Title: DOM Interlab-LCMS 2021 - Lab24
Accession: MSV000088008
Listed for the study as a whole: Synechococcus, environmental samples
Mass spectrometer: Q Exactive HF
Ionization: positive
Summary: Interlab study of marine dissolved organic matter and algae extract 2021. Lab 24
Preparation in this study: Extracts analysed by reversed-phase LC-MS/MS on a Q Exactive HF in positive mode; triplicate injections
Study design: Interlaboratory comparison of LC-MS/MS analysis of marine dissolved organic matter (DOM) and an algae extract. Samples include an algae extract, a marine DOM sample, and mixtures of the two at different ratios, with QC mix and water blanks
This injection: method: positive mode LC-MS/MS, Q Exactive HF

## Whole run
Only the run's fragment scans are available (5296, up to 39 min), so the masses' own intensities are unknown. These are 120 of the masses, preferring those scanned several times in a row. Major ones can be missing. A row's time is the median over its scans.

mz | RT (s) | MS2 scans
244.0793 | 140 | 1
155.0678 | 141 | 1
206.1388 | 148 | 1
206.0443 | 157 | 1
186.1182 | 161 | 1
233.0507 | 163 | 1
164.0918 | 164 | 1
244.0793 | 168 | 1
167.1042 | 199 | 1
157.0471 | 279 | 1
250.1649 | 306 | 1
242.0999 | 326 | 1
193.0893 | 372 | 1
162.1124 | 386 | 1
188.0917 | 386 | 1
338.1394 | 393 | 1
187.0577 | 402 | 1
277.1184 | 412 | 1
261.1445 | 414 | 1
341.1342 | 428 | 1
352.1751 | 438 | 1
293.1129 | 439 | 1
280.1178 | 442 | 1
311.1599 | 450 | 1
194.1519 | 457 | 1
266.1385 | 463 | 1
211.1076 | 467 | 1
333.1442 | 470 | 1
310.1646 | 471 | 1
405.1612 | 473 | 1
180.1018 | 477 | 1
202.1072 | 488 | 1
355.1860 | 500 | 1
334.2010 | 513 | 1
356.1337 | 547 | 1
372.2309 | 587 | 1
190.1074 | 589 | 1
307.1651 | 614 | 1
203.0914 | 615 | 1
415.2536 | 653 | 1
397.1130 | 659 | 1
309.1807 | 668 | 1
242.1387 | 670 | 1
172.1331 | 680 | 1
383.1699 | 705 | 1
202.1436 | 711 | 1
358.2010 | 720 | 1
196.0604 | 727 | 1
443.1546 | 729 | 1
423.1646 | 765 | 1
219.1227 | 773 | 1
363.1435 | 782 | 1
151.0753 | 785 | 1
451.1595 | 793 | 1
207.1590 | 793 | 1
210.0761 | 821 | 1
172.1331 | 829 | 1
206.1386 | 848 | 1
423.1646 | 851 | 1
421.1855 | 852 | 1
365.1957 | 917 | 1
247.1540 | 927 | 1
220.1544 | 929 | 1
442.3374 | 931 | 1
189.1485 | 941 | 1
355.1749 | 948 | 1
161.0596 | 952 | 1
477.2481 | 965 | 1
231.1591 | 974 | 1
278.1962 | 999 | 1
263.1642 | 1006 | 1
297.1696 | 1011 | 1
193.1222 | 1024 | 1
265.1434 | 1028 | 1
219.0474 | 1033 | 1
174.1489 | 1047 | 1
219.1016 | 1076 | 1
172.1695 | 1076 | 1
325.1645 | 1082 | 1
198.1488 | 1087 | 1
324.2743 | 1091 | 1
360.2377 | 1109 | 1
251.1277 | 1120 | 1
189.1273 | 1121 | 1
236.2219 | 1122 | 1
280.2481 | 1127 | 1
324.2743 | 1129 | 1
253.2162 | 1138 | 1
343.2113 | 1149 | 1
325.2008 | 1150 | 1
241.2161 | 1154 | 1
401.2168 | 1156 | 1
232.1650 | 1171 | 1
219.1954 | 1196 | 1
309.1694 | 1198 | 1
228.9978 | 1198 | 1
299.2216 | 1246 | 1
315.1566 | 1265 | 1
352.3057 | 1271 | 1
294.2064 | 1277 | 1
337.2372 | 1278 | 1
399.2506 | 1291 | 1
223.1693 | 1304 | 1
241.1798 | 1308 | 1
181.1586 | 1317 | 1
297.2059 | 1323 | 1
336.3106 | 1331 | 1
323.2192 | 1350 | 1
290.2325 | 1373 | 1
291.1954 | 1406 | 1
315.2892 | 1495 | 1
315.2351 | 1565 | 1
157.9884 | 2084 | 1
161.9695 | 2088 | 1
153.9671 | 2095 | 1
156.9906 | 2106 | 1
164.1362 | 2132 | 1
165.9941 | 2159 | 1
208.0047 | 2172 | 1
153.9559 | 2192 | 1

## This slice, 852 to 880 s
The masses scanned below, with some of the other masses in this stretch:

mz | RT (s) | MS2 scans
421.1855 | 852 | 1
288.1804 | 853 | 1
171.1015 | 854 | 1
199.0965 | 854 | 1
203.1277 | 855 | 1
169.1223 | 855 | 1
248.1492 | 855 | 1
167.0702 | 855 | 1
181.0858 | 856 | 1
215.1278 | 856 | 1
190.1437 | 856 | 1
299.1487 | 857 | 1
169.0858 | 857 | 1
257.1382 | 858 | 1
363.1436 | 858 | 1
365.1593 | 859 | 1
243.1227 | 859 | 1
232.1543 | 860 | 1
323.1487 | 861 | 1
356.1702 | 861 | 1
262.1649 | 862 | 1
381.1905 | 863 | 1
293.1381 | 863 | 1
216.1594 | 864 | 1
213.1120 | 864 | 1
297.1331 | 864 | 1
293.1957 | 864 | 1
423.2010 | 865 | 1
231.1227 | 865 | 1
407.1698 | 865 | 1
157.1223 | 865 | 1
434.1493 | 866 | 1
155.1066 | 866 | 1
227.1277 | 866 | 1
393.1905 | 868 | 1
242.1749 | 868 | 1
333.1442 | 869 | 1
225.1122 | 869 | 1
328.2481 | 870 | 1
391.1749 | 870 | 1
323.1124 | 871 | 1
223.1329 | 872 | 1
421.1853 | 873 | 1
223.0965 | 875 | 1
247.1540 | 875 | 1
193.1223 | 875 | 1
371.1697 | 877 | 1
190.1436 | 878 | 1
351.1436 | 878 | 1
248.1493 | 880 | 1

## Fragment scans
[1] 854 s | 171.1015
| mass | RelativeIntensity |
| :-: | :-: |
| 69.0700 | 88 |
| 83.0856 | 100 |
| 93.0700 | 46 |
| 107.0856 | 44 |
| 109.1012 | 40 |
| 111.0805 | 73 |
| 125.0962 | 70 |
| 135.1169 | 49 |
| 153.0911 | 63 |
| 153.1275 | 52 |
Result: Ion formula C9H15O3+; adduct and structure open.
Assigned peaks:
153.0911 C9H13O2+ (loss of H2O)
125.0962 C8H13O+ (loss of CH2O2)
111.0805 C7H11O+ (loss of C2H4O2)
109.1012 C8H13+ (loss of CH2O3)
107.0856 C8H11+ (loss of CH2O2 + H2O)
93.0700 C7H9+ (loss of C2H6O3)
83.0856 C6H11+ (loss of C3H4O3)
69.0700 C5H9+ (loss of C4H6O3)

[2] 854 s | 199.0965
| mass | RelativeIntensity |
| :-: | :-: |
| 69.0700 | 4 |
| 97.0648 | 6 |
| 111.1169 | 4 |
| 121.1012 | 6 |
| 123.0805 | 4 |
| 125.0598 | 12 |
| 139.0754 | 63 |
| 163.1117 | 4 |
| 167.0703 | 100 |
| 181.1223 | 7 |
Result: Ion formula C10H15O4+; adduct and structure open.
Assigned peaks:
167.0703 C9H11O3+ (loss of CH4O)
139.0754 C8H11O2+ (loss of C2H4O2)
125.0598 C7H9O2+ (loss of C3H6O2)
121.1012 C9H13+ (loss of CH2O4)
111.1169 C8H15+ (loss of C2O4)
97.0648 C6H9O+ (loss of C4H6O3)

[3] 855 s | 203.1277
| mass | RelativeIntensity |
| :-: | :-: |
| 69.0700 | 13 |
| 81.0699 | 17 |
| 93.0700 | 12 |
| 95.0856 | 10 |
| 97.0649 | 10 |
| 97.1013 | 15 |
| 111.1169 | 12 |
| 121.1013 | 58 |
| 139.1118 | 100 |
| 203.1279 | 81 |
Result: Sebacic acid, C10H18O4, [M+H]+, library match (level 2). SMILES O=C(O)CCCCCCCCC(=O)O Lipid shorthand: FA 10:1;O2. Compound class: Lipids and lipid-like molecules > Fatty Acyls.
Assigned peaks:
203.1279 precursor
139.1118 C9H15O+ (loss of CH2O2 + H2O)
121.1013 C9H13+
111.1169 C8H15+ (loss of C2H4O4)
97.1013 C7H13+ (loss of C3H6O4)
97.0649 C6H9O+ (loss of C4H10O3)
95.0856 C7H11+ (loss of C3H8O4)
93.0700 C7H9+
81.0699 C6H9+ (loss of C4H10O4)
69.0700 C5H9+ (loss of C5H10O4)

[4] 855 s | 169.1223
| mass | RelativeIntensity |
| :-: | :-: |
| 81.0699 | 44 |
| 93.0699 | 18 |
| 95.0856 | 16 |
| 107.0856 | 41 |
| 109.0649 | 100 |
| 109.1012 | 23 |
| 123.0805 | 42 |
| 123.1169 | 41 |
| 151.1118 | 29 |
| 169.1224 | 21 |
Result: Ion formula C10H17O2+; adduct and structure open.
Assigned peaks:
169.1224 precursor
151.1118 C10H15O+ (loss of H2O)
123.1169 C9H15+ (loss of CH2O2)
123.0805 C8H11O+ (loss of C2H6O)
109.1012 C8H13+ (loss of C2H4O2)
109.0649 C7H9O+ (loss of C3H8O)
107.0856 C8H11+ (loss of C2H6O2)
95.0856 C7H11+ (loss of C3H6O2)
93.0699 C7H9+ (loss of C3H8O2)
81.0699 C6H9+ (loss of C4H8O2)

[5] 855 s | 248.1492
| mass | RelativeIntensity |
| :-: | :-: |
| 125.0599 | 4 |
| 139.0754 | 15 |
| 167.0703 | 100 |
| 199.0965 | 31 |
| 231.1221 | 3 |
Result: C11H22NO5+; most likely C11H18O5 as [M+NH4]+. No structure assigned. Likely class: Keto acids and derivatives.
Assigned peaks:
199.0965 C10H15O4+
167.0703 C9H11O3+
139.0754 C8H11O2+

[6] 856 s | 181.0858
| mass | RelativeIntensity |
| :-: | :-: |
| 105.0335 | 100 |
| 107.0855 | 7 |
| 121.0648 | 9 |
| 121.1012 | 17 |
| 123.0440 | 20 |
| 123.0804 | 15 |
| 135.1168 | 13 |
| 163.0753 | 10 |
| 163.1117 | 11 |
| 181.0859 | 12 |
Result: C10H13O3+; most likely C10H12O3 as [M+H]+. No structure assigned.
Chance of each structure for C10H12O3 [M+H]+:
10% 2-hydroxypropyl benzoate, CC(O)COC(=O)c1ccccc1
90% not listed
Assigned peaks:
181.0859 precursor
163.0753 C10H11O2+ (loss of H2O)
123.0804 C8H11O+ (loss of C2H2O2)
123.0440 C7H7O2+ (loss of C3H6O)
121.0648 C8H9O+ (loss of C2H4O2)
107.0855 C8H11+ (loss of C2H2O3)
105.0335 C7H5O+ (loss of C3H8O2)

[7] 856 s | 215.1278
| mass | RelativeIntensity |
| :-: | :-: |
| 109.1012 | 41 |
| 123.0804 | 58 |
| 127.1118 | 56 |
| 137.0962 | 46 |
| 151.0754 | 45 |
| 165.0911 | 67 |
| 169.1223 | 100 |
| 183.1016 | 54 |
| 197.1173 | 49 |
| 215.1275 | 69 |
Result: Ion formula C11H19O4+; adduct and structure open.
Assigned peaks:
215.1275 precursor
197.1173 C11H17O3+ (loss of H2O)
183.1016 C10H15O3+ (loss of CH4O)
169.1223 C10H17O2+ (loss of CH2O2)
165.0911 C10H13O2+
151.0754 C9H11O2+
137.0962 C9H13O+ (loss of C2H6O3)
127.1118 C8H15O+ (loss of C3H4O3)
123.0804 C8H11O+ (loss of C3H8O3)
109.1012 C8H13+ (loss of C3H6O4)

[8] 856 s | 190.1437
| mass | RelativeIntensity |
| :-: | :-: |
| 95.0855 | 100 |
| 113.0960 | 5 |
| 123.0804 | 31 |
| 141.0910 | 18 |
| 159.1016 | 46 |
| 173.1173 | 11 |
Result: Ion formula C9H20NO3+; adduct and structure open.
Assigned peaks:
173.1173 C9H17O3+ (loss of NH3)
159.1016 C8H15O3+ (loss of CH5N)
141.0910 C8H13O2+
123.0804 C8H11O+
113.0960 C7H13O+ (loss of C2H7NO2)
95.0855 C7H11+

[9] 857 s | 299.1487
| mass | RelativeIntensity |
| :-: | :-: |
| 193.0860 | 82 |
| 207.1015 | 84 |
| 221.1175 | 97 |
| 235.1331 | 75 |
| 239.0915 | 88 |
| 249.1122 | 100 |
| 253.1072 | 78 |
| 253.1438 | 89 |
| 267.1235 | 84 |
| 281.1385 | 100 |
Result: C15H23O6+; most likely C15H22O6 as [M+H]+. No structure assigned.
Assigned peaks:
281.1385 C15H21O5+ (loss of H2O)
267.1235 C14H19O5+ (loss of CH4O)
253.1438 C14H21O4+ (loss of CH2O2)
253.1072 C13H17O5+ (loss of C2H6O)
249.1122 C14H17O4+
239.0915 C12H15O5+ (loss of C3H8O)
235.1331 C14H19O3+ (loss of CH2O2 + H2O)
221.1175 C13H17O3+ (loss of C2H6O3)
207.1015 C12H15O3+ (loss of C3H8O3)
193.0860 C11H13O3+ (loss of C4H10O3)

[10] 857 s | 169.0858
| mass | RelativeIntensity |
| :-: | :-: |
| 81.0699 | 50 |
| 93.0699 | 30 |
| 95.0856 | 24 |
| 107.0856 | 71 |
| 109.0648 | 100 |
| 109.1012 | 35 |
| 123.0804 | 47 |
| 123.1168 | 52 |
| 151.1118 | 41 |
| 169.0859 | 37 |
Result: Ion formula C9H13O3+; adduct and structure open.
Assigned peaks:
169.0859 precursor
123.0804 C8H11O+ (loss of CH2O2)
109.0648 C7H9O+ (loss of C2H4O2)
107.0856 C8H11+ (loss of CH2O3)
95.0856 C7H11+ (loss of C2H2O3)
93.0699 C7H9+ (loss of C2H4O3)
81.0699 C6H9+ (loss of C3H4O3)

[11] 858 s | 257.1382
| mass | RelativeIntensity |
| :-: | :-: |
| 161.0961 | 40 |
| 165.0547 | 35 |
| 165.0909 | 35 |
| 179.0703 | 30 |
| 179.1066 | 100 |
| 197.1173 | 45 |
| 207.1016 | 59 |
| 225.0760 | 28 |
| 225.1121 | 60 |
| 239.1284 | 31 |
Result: C13H21O5+; most likely C13H20O5 as [M+H]+. No structure assigned.
Assigned peaks:
239.1284 C13H19O4+ (loss of H2O)
225.1121 C12H17O4+ (loss of CH4O)
207.1016 C12H15O3+
197.1173 C11H17O3+ (loss of C2H4O2)
179.1066 C11H15O2+ (loss of C2H6O3)
179.0703 C10H11O3+
165.0909 C10H13O2+ (loss of C3H8O3)
161.0961 C11H13O+

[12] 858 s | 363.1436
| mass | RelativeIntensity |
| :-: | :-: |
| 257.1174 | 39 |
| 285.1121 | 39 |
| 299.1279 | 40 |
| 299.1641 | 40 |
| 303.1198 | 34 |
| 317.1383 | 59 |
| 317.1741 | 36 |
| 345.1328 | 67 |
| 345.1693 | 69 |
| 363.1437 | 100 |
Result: C19H23O7+; most likely C19H22O7 as [M+H]+. No structure assigned.
Assigned peaks:
363.1437 precursor
345.1328 C19H21O6+ (loss of H2O)
317.1383 C18H21O5+ (loss of CH2O2)
299.1279 C18H19O4+ (loss of CH2O2 + H2O)
285.1121 C17H17O4+ (loss of C2H6O3)
257.1174 C16H17O3+ (loss of C3H6O4)

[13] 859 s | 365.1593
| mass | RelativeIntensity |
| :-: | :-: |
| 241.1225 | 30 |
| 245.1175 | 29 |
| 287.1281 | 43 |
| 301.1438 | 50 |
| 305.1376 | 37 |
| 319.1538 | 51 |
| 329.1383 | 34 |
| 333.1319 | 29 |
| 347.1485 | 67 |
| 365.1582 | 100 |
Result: C19H25O7+; most likely C19H24O7 as [M+H]+. No structure assigned.
Assigned peaks:
365.1582 precursor
347.1485 C19H23O6+ (loss of H2O)
329.1383 C19H21O5+ (loss of 2 H2O)
319.1538 C18H23O5+ (loss of CH2O2)
305.1376 C17H21O5+ (loss of C2H4O2)
301.1438 C18H21O4+ (loss of CH2O2 + H2O)
287.1281 C17H19O4+ (loss of C2H6O3)
245.1175 C15H17O3+ (loss of C4H8O4)
241.1225 C16H17O2+ (loss of C3H8O5)

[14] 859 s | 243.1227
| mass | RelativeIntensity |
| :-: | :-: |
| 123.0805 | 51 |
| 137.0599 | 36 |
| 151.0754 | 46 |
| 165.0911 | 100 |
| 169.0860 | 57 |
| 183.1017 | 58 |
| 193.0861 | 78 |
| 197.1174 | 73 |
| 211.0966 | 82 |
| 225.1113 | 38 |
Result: C12H19O5+; most likely C12H18O5 as [M+H]+. No structure assigned.
Assigned peaks:
225.1113 C12H17O4+ (loss of H2O)
211.0966 C11H15O4+ (loss of CH4O)
197.1174 C11H17O3+ (loss of CH2O2)
193.0861 C11H13O3+
183.1017 C10H15O3+ (loss of C2H4O2)
169.0860 C9H13O3+ (loss of C3H6O2)
165.0911 C10H13O2+ (loss of C2H6O3)
151.0754 C9H11O2+ (loss of C3H8O3)
137.0599 C8H9O2+ (loss of C4H10O3)
123.0805 C8H11O+ (loss of C4H8O4)

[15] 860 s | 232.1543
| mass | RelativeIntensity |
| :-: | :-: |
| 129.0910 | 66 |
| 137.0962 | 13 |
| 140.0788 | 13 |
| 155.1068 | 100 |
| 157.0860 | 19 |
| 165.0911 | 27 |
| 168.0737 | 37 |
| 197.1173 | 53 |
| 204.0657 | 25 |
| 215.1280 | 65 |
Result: Ion formula C11H22NO4+; adduct and structure open.
Assigned peaks:
215.1280 C11H19O4+ (loss of NH3)
197.1173 C11H17O3+ (loss of H2O + NH3)
165.0911 C10H13O2+
157.0860 C8H13O3+ (loss of C3H9NO)
155.1068 C9H15O2+ (loss of C2H7NO2)
137.0962 C9H13O+
129.0910 C7H13O2+ (loss of C4H9NO2)

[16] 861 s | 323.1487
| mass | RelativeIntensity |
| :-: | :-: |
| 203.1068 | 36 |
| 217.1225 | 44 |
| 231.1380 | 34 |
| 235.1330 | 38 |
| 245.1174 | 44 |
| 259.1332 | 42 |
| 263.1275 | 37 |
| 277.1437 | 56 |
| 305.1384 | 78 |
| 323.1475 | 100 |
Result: C17H23O6+; most likely C17H22O6 as [M+H]+. No structure assigned.
Assigned peaks:
323.1475 precursor
305.1384 C17H21O5+ (loss of H2O)
277.1437 C16H21O4+ (loss of CH2O2)
263.1275 C15H19O4+ (loss of C2H4O2)
259.1332 C16H19O3+ (loss of CH2O2 + H2O)
245.1174 C15H17O3+ (loss of C2H6O3)
235.1330 C14H19O3+ (loss of C3H4O3)
231.1380 C15H19O2+ (loss of C2H4O4)
217.1225 C14H17O2+ (loss of C3H6O4)
203.1068 C13H15O2+ (loss of C4H8O4)

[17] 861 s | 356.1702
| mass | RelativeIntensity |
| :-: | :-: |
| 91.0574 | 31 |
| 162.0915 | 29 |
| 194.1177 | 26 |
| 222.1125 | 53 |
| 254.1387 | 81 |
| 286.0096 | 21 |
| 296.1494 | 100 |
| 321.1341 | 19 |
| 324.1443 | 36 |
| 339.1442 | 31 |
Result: Ion formula C17H26NO7+; adduct and structure open.
Assigned peaks:
339.1442 C17H23O7+ (loss of NH3)
324.1443 C16H22NO6+ (loss of CH4O)
321.1341 C17H21O6+ (loss of H2O + NH3)
296.1494 C15H22NO5+ (loss of C2H4O2)
254.1387 C13H20NO4+ (loss of C4H6O3)
222.1125 C12H16NO3+ (loss of C5H10O4)
194.1177 C11H16NO2+ (loss of C6H10O5)
162.0915 C10H12NO+ (loss of C7H14O6)

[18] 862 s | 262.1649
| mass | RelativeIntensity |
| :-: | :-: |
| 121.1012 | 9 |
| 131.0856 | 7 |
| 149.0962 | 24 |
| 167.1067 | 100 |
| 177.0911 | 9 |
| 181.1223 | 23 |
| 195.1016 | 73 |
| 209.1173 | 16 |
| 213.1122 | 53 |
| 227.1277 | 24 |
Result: C12H24NO5+; most likely C12H20O5 as [M+NH4]+. No structure assigned.
Assigned peaks:
227.1277 C12H19O4+ (loss of H2O + NH3)
213.1122 C11H17O4+
209.1173 C12H17O3+ (loss of 2 H2O + NH3)
195.1016 C11H15O3+
181.1223 C11H17O2+
177.0911 C11H13O2+
167.1067 C10H15O2+
149.0962 C10H13O+
131.0856 C10H11+
121.1012 C9H13+

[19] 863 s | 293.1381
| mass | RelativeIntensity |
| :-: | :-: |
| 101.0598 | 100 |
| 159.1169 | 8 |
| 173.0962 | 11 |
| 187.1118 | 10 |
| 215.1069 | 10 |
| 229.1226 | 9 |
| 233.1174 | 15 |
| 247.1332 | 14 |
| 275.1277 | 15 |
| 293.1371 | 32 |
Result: Ion formula C16H21O5+; adduct and structure open.
Assigned peaks:
293.1371 precursor
275.1277 C16H19O4+ (loss of H2O)
247.1332 C15H19O3+ (loss of CH2O2)
233.1174 C14H17O3+ (loss of C2H4O2)
229.1226 C15H17O2+ (loss of CH2O2 + H2O)
215.1069 C14H15O2+ (loss of C2H6O3)
187.1118 C13H15O+ (loss of C3H6O4)
173.0962 C12H13O+ (loss of C4H8O4)
159.1169 C12H15+ (loss of C4H6O5)
101.0598 C5H9O2+ (loss of C11H12O3)

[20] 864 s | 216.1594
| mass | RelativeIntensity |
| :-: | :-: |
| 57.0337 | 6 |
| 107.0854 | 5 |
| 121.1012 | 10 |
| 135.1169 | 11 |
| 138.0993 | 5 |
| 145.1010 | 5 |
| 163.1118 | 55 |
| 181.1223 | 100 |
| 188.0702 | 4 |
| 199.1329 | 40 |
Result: C11H22NO3+; most likely C11H18O3 as [M+NH4]+. No structure assigned.
Chance of each structure for C11H18O3 [M+NH4]+:
30% 5-(6-oxoheptyl)oxolan-2-one, CC(=O)CCCCCC1CCC(=O)O1
12% undecane-2,5,10-trione, CC(=O)CCCCC(=O)CCC(C)=O
4% CC(=O)CCCCC1OC(=O)CC1C (in silico)
54% not listed
Assigned peaks:
199.1329 C11H19O3+ (loss of NH3)
181.1223 C11H17O2+ (loss of H2O + NH3)
163.1118 C11H15O+ (loss of 2 H2O + NH3)
145.1010 C11H13+
135.1169 C10H15+
121.1012 C9H13+
107.0854 C8H11+
57.0337 C3H5O+ (loss of C8H17NO2)

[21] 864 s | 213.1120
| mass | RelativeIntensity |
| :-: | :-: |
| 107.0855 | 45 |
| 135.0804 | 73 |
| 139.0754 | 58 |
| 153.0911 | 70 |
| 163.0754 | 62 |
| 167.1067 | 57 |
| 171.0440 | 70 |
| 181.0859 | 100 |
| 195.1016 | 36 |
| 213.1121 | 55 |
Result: Ion formula C11H17O4+; adduct and structure open.
Assigned peaks:
213.1121 precursor
195.1016 C11H15O3+ (loss of H2O)
181.0859 C10H13O3+ (loss of CH4O)
167.1067 C10H15O2+ (loss of CH2O2)
163.0754 C10H11O2+
153.0911 C9H13O2+ (loss of C2H4O2)
139.0754 C8H11O2+ (loss of C3H6O2)
135.0804 C9H11O+ (loss of C2H6O3)
107.0855 C8H11+ (loss of C3H6O4)

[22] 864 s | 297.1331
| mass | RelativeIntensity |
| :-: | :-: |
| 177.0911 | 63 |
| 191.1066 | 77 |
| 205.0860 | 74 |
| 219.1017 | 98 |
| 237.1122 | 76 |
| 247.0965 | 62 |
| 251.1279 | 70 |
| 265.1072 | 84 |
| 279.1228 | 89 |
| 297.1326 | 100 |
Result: C15H21O6+; most likely C15H20O6 as [M+H]+. No structure assigned.
Assigned peaks:
297.1326 precursor
279.1228 C15H19O5+ (loss of H2O)
265.1072 C14H17O5+ (loss of CH4O)
251.1279 C14H19O4+ (loss of CH2O2)
247.0965 C14H15O4+
237.1122 C13H17O4+ (loss of C2H4O2)
219.1017 C13H15O3+ (loss of C2H6O3)
205.0860 C12H13O3+ (loss of C3H8O3)
191.1066 C12H15O2+ (loss of C3H6O4)
177.0911 C11H13O2+ (loss of C4H8O4)

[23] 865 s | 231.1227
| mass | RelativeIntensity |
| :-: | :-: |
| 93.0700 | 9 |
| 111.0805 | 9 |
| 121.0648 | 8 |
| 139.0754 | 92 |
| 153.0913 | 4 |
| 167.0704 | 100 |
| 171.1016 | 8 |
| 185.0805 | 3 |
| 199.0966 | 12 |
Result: C11H19O5+; most likely C11H18O5 as [M+H]+. No structure assigned.
Chance of each structure for C11H18O5 [M+H]+:
18% dimethyl 4-oxononanedioate, COC(=O)CCCCC(=O)CCC(=O)OC
82% not listed
Assigned peaks:
199.0966 C10H15O4+ (loss of CH4O)
171.1016 C9H15O3+ (loss of C2H4O2)
167.0704 C9H11O3+
139.0754 C8H11O2+ (loss of C3H8O3)
121.0648 C8H9O+
111.0805 C7H11O+ (loss of C4H8O4)
93.0700 C7H9+ (loss of C4H10O5)

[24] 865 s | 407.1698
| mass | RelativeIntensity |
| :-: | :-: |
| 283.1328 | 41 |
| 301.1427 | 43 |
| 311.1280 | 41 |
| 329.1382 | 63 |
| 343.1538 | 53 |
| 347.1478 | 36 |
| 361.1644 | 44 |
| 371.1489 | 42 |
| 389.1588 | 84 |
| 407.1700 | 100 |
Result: C21H27O8+; most likely C21H26O8 as [M+H]+. No structure assigned.
Assigned peaks:
407.1700 precursor
389.1588 C21H25O7+ (loss of H2O)
371.1489 C21H23O6+ (loss of 2 H2O)
361.1644 C20H25O6+ (loss of CH2O2)
343.1538 C20H23O5+ (loss of CH2O2 + H2O)
329.1382 C19H21O5+ (loss of C2H6O3)
311.1280 C19H19O4+
301.1427 C18H21O4+ (loss of C3H6O4)
283.1328 C18H19O3+ (loss of C3H8O5)

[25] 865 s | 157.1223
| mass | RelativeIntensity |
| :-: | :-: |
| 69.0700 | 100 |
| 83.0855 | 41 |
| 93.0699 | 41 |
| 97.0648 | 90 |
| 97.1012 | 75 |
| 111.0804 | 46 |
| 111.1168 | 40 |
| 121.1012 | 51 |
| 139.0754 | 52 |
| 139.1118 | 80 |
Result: C9H17O2+; most likely C9H16O2 as [M+H]+. No structure assigned.
Assigned peaks:
139.1118 C9H15O+ (loss of H2O)
121.1012 C9H13+ (loss of 2 H2O)
111.1168 C8H15+ (loss of CH2O2)
111.0804 C7H11O+ (loss of C2H6O)
97.1012 C7H13+ (loss of C2H4O2)
97.0648 C6H9O+ (loss of C3H8O)
93.0699 C7H9+
83.0855 C6H11+ (loss of C3H6O2)
69.0700 C5H9+ (loss of C4H8O2)

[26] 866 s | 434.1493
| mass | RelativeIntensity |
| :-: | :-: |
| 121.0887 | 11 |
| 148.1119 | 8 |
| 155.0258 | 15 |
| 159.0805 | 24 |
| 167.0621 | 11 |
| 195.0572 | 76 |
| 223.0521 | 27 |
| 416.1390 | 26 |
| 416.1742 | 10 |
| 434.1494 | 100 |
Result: Mass differences fit H2O to 416.1390. Small ions: 148.1119 C10H14N+. Ranked ion formulas (unconfirmed): C20H30Cl2NO5+, score 0.09.

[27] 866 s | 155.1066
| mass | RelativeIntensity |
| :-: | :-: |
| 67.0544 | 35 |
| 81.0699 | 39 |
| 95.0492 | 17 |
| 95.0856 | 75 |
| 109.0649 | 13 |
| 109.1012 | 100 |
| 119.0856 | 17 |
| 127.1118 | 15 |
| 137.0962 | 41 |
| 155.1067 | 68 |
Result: C9H15O2+; most likely C9H14O2 as [M+H]+. No structure assigned.
Chance of each structure for C9H14O2 [M+H]+:
18% 5-pent-1-enyloxolan-2-one, CCCC=CC1CCC(=O)O1
82% not listed
Assigned peaks:
155.1067 precursor
137.0962 C9H13O+ (loss of H2O)
127.1118 C8H15O+ (loss of CO)
119.0856 C9H11+ (loss of 2 H2O)
109.1012 C8H13+ (loss of CH2O2)
109.0649 C7H9O+ (loss of C2H6O)
95.0856 C7H11+ (loss of C2H4O2)
95.0492 C6H7O+ (loss of C3H8O)
81.0699 C6H9+ (loss of C3H6O2)
67.0544 C5H7+ (loss of C4H8O2)

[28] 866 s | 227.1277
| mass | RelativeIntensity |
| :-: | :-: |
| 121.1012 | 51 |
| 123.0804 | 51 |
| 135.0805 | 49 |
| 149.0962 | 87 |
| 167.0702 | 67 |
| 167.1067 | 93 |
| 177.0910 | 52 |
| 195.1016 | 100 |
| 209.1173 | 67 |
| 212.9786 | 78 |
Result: C12H19O4+; most likely C12H18O4 as [M+H]+. No structure assigned.
Assigned peaks:
209.1173 C12H17O3+ (loss of H2O)
195.1016 C11H15O3+ (loss of CH4O)
177.0910 C11H13O2+
167.1067 C10H15O2+ (loss of C2H4O2)
167.0702 C9H11O3+ (loss of C3H8O)
149.0962 C10H13O+ (loss of C2H6O3)
135.0805 C9H11O+ (loss of C3H8O3)
123.0804 C8H11O+ (loss of C4H8O3)
121.1012 C9H13+ (loss of C3H6O4)

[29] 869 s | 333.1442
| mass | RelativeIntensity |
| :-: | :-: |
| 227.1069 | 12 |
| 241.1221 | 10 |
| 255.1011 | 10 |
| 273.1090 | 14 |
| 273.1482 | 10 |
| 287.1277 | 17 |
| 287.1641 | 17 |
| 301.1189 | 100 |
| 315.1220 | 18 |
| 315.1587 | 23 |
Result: C17H21N2O5+; most likely C17H20N2O5 as [M+H]+. No structure assigned. This scan alone may not settle the call.
Assigned peaks:
301.1189 C16H17N2O4+ (loss of CH4O)
255.1011 C16H15O3+ (loss of CH6N2O2)
241.1221 C16H17O2+ (loss of CH4N2O3)
227.1069 C15H15O2+ (loss of C2H6N2O3)

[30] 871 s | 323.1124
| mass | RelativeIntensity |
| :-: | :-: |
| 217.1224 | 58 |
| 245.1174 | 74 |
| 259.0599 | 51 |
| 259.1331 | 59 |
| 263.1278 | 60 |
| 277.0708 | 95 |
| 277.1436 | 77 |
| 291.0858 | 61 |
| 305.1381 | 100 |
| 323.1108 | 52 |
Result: Best ion formula, uncertain: C16H19O7+.
Assigned peaks:
323.1108 precursor
291.0858 C15H15O6+ (loss of CH4O)
277.0708 C14H13O6+ (loss of C2H6O)
259.0599 C14H11O5+
245.1174 C15H17O3+ (loss of CH2O4)
217.1224 C14H17O2+ (loss of C2H2O5)

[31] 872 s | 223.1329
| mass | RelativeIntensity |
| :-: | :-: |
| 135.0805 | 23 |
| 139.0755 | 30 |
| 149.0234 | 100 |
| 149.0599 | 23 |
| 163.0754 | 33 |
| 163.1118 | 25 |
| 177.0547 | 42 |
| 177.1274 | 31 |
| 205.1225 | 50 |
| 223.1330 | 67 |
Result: C13H19O3+; most likely C13H18O3 as [M+H]+. No structure assigned.
Assigned peaks:
223.1330 precursor
205.1225 C13H17O2+ (loss of H2O)
177.1274 C12H17O+ (loss of CH2O2)
163.1118 C11H15O+ (loss of C2H4O2)
163.0754 C10H11O2+ (loss of C3H8O)
149.0599 C9H9O2+ (loss of C4H10O)
139.0755 C8H11O2+ (loss of C5H8O)
135.0805 C9H11O+ (loss of C4H8O2)

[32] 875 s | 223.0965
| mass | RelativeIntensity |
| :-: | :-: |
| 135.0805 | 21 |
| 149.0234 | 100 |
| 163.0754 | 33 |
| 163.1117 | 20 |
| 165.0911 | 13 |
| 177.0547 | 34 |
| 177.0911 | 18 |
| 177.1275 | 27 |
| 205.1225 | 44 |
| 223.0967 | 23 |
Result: [M+H]+ of C12H14O4; a weak lead is Diethyl phthalate, CCOC(=O)c1ccccc1C(=O)OCC or something close to it.
Chance of each structure for C12H14O4 [M+H]+:
12% Diethyl phthalate, CCOC(=O)c1ccccc1C(=O)OCC
88% not listed
Assigned peaks:
223.0967 precursor
177.0911 C11H13O2+ (loss of CH2O2)
177.0547 C10H9O3+ (loss of C2H6O)
165.0911 C10H13O2+ (loss of C2H2O2)
163.0754 C10H11O2+ (loss of C2H4O2)
149.0234 C8H5O3+ (loss of C4H10O)
135.0805 C9H11O+ (loss of C3H4O3)

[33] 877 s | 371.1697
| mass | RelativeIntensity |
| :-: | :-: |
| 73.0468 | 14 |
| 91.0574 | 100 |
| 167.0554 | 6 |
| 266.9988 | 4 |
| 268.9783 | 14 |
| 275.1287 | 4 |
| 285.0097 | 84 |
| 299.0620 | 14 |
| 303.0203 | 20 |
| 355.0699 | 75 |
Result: Likely siloxane background ion.

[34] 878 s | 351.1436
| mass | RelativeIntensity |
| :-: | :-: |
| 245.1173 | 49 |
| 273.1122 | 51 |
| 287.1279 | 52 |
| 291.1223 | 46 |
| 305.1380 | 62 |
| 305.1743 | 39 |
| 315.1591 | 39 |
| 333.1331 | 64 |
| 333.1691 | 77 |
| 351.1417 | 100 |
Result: Mass differences fit H2O to 333.1331, CH2O2 to 305.1380, C2H4O2 to 291.1223, CH2O2 + H2O to 287.1279.

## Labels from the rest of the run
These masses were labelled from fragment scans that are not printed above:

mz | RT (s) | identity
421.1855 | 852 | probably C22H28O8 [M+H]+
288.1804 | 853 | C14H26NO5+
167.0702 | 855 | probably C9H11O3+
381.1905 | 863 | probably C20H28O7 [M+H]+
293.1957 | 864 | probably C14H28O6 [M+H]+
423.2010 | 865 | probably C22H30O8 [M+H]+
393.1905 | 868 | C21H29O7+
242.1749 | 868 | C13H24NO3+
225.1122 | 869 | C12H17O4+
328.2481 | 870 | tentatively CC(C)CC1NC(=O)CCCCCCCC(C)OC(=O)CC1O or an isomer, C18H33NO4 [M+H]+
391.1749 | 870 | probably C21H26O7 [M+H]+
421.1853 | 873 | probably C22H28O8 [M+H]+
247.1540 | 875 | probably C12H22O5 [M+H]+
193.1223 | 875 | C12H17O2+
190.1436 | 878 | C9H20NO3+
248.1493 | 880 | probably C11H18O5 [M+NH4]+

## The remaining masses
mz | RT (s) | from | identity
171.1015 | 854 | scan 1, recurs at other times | C9H15O3+ (perhaps background, or a peak's tail)
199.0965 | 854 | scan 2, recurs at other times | C10H15O4+ (perhaps background, or a peak's tail)
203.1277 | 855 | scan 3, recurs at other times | putatively Sebacic acid, C10H18O4 [M+H]+ (perhaps background, or a peak's tail)
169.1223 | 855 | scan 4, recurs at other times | C10H17O2+ (perhaps background, or a peak's tail)
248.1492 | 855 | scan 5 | probably C11H18O5 [M+NH4]+
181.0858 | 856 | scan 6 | probably C10H12O3 [M+H]+
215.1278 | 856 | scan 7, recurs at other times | C11H19O4+ (perhaps background, or a peak's tail)
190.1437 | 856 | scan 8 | C9H20NO3+
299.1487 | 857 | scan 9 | probably C15H22O6 [M+H]+
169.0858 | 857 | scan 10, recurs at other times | C9H13O3+ (perhaps background, or a peak's tail)
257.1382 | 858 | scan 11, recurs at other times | probably C13H20O5 [M+H]+ (perhaps background, or a peak's tail)
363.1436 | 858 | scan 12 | probably C19H22O7 [M+H]+
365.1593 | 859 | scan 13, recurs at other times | probably C19H24O7 [M+H]+ (perhaps background, or a peak's tail)
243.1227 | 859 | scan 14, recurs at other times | probably C12H18O5 [M+H]+ (perhaps background, or a peak's tail)
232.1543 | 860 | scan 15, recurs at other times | C11H22NO4+ (perhaps background, or a peak's tail)
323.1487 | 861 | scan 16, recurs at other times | probably C17H22O6 [M+H]+ (perhaps background, or a peak's tail)
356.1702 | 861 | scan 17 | C17H26NO7+
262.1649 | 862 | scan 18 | probably C12H20O5 [M+NH4]+
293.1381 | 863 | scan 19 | C16H21O5+
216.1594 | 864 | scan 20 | probably C11H18O3 [M+NH4]+
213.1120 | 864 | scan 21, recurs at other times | C11H17O4+ (perhaps background, or a peak's tail)
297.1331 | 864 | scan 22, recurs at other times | probably C15H20O6 [M+H]+ (perhaps background, or a peak's tail)
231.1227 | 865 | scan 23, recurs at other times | probably C11H18O5 [M+H]+ (perhaps background, or a peak's tail)
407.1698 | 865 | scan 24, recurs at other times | probably C21H26O8 [M+H]+ (perhaps background, or a peak's tail)
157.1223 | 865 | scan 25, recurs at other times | probably C9H16O2 [M+H]+ (perhaps background, or a peak's tail)
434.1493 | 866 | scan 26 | unlabelled
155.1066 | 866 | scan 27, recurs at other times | probably C9H14O2 [M+H]+ (perhaps background, or a peak's tail)
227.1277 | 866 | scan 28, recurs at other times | probably C12H18O4 [M+H]+ (perhaps background, or a peak's tail)
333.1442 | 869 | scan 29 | probably C17H20N2O5 [M+H]+
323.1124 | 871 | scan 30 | tentatively C16H19O7+
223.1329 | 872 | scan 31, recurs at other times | probably C13H18O3 [M+H]+ (perhaps background, or a peak's tail)
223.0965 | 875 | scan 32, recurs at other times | tentatively Diethyl phthalate or an isomer, C12H14O4 [M+H]+, usually a lab contaminant (perhaps background, or a peak's tail)
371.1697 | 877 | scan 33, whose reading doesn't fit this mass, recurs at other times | unlabelled (perhaps background, or a peak's tail)
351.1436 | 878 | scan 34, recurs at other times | unlabelled (perhaps background, or a peak's tail)